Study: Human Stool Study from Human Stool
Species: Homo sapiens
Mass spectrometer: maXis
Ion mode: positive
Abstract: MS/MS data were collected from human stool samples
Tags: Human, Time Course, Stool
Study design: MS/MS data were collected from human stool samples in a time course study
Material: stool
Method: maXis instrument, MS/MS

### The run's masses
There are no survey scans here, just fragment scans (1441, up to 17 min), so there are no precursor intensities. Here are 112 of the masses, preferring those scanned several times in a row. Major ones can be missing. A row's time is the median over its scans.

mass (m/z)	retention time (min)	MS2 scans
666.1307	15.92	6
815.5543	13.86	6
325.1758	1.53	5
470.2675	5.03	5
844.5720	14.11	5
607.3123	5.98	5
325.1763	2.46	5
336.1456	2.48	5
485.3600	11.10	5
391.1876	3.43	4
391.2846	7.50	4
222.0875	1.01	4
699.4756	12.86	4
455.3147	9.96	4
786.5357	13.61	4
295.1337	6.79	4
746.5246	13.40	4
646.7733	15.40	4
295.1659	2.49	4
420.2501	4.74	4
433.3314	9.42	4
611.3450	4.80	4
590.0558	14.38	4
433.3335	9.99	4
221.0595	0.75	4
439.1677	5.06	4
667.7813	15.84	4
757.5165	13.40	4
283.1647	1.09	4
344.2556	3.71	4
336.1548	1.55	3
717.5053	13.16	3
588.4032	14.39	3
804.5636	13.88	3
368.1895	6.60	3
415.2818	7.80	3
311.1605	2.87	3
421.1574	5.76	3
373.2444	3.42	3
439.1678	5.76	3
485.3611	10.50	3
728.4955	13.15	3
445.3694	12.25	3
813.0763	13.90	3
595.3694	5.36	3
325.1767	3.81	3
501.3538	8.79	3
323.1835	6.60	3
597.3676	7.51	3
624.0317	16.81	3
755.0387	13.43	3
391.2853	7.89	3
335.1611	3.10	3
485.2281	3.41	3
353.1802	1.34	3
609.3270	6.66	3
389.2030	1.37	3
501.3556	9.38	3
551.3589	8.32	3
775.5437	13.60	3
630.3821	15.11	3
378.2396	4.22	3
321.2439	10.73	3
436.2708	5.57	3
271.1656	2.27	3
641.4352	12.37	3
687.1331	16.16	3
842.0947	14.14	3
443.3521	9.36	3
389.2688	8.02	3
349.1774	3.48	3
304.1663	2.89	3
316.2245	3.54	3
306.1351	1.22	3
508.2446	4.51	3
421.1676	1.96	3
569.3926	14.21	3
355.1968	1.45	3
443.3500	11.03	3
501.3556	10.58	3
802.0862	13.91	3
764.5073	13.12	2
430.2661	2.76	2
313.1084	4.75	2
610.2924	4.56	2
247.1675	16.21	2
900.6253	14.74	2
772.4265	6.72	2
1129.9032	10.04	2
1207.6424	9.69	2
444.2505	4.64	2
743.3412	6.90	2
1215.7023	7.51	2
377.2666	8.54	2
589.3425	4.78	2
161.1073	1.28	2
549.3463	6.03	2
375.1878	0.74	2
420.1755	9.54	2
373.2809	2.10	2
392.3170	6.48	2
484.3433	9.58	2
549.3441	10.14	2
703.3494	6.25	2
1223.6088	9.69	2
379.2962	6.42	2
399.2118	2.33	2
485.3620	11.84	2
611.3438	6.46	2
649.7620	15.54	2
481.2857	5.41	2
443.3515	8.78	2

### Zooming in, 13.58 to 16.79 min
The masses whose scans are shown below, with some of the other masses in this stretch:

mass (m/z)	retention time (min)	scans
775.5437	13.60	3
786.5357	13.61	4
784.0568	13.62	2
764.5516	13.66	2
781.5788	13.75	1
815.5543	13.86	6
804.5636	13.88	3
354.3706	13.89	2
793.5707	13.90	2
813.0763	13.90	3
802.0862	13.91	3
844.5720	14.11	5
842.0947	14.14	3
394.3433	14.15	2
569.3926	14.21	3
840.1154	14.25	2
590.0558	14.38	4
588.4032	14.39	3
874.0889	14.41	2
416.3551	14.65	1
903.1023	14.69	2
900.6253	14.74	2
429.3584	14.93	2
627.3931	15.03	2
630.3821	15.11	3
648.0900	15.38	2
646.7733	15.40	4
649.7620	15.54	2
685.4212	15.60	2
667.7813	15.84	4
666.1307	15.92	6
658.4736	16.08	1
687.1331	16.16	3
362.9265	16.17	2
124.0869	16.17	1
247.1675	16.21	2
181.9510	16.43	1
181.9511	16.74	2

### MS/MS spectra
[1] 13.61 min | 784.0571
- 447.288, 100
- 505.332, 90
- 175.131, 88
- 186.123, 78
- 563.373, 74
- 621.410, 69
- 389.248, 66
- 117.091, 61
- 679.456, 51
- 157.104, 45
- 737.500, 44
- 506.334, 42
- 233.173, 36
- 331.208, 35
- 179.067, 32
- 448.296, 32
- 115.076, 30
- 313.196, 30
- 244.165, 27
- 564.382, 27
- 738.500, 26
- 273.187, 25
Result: By mass alone: 115.076 C6H11O2+. No confident formula. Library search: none.

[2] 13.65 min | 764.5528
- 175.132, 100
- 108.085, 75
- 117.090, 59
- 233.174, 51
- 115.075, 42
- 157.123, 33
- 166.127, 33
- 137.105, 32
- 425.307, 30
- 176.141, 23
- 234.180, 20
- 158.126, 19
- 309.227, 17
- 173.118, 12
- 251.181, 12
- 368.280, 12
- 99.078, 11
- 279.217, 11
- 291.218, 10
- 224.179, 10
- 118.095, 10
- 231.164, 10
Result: By mass alone: 173.118 C9H17O3+, 157.123 C9H17O2+. No confident formula. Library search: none.

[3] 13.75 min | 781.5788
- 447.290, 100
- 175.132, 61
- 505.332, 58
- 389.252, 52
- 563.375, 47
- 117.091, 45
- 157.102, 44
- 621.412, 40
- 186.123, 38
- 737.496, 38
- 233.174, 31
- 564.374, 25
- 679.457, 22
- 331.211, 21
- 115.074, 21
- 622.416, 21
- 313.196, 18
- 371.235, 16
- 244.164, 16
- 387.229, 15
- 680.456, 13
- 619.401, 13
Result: By mass alone: 157.102 C12H13+. No confident formula. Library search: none.

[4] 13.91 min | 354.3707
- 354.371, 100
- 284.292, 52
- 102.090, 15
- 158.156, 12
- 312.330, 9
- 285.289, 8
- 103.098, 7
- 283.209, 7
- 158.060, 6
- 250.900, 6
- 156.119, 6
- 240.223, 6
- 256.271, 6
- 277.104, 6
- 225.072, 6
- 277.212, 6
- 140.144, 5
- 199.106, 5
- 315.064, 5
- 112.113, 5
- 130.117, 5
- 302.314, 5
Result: Best ion formula, uncertain: C23H48NO+. A better scan would help confirm this.

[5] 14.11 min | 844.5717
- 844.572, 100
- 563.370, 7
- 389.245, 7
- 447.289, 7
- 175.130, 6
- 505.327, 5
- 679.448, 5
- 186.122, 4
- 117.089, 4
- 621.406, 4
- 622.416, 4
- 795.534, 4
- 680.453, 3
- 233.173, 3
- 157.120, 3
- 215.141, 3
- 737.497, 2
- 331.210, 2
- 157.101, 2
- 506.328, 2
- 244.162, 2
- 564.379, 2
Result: By mass alone: 157.101 C12H13+. No confident formula. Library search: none.

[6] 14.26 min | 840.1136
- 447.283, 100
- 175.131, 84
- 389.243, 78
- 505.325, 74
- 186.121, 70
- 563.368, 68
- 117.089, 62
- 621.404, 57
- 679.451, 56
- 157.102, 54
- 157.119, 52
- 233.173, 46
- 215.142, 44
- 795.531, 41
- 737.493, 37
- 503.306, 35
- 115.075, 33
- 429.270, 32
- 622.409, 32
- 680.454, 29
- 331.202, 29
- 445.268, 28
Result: By mass alone: 157.102 C12H13+. No confident formula. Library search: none.

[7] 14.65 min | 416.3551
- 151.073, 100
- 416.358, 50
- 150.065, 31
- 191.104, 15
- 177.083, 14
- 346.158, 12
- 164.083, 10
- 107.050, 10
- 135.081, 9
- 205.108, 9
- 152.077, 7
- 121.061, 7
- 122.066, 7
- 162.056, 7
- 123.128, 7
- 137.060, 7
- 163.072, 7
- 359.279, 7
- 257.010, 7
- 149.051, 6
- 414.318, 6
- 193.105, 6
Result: By mass alone: 135.081 C9H11O+, 107.050 C7H7O+. No confident formula. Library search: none.

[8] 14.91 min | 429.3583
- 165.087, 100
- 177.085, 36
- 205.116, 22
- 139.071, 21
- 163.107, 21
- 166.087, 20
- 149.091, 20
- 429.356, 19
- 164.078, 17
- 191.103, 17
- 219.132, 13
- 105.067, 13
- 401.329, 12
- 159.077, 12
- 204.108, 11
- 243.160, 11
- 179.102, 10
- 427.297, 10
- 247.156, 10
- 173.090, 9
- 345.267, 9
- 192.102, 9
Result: By mass alone: 163.107 C6H15N2O3+. No confident formula. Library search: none.

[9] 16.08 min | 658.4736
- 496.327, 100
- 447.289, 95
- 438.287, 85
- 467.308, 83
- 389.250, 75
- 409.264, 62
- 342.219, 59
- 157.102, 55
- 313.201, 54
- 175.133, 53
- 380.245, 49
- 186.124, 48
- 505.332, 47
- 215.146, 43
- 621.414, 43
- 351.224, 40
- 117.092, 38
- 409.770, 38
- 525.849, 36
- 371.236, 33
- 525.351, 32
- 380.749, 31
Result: By mass alone: 157.102 C12H13+, 117.092 C6H13O2+. No confident formula. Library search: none.

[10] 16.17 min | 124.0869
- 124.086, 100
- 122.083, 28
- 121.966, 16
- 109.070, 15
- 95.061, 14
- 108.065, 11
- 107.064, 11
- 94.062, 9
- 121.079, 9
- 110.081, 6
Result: C6H10N3+; most likely C6H9N3 as [M+H]+. No structure assigned.

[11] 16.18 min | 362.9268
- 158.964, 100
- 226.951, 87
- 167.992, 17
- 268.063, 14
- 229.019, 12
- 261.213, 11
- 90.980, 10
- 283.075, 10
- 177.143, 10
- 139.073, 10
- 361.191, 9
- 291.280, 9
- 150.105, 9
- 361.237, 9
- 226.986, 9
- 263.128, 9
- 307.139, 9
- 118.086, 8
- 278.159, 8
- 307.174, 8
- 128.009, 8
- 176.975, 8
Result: By mass alone: 118.086 C5H12NO2+. No confident formula. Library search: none.

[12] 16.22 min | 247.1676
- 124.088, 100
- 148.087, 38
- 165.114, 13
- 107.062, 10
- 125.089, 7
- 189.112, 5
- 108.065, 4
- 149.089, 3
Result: Elutes with scan 10, and together they fit one molecule, C6H9N3, as [M+H]+ there and [2M+H]+ here. So this ion is probably C12H19N6+.
Peak formulas, by exact mass: 165.114 C8H13N4+ (loss of C4H6N2); 148.087 C8H10N3+ (loss of C4H9N3); 124.088 C6H10N3+

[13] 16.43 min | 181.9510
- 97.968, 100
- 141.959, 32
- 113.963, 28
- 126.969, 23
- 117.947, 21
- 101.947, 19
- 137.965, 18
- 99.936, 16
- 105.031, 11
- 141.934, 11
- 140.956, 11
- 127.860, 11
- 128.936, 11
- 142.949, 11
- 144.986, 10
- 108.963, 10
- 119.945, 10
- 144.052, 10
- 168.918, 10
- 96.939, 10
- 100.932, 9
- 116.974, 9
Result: Reads as inorganic or metal-containing ion. A better scan would help confirm this.

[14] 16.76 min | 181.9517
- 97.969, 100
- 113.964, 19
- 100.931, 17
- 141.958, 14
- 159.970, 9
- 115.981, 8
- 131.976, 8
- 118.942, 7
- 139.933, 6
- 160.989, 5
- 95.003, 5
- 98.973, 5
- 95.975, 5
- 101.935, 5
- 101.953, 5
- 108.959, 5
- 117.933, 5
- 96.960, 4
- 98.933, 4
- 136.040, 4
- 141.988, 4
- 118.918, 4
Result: Reads as inorganic or metal-containing ion.

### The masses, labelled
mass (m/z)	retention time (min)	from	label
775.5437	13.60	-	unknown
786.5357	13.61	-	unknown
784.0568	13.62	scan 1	unknown
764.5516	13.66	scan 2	unknown
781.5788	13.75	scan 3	unknown
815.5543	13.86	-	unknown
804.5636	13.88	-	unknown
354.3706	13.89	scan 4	tentatively C23H48NO+
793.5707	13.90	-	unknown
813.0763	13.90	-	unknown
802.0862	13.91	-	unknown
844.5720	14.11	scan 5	unknown
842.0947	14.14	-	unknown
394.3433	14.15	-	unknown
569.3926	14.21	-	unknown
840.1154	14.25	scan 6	unknown
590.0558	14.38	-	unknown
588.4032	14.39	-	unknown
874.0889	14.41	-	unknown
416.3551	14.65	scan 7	unknown
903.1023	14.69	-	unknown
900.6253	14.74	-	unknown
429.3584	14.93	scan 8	unknown
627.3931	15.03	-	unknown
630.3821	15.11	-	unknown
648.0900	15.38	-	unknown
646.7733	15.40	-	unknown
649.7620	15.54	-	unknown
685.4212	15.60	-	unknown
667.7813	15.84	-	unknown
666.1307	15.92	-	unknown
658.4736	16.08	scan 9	unknown
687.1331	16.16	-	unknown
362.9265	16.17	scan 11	unknown
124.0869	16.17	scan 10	probably C6H9N3 [M+H]+
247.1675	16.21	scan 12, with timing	probably [2M+H]+ of the molecule that gives 124.0869 (C6H9N3)
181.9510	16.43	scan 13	probably an inorganic or metal-containing ion
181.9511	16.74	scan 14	probably an inorganic or metal-containing ion

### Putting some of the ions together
- At 16.17 min, 2 masses probably come from one molecule, C6H9N3: 124.0869 [M+H]+ and 247.1675 [2M+H]+.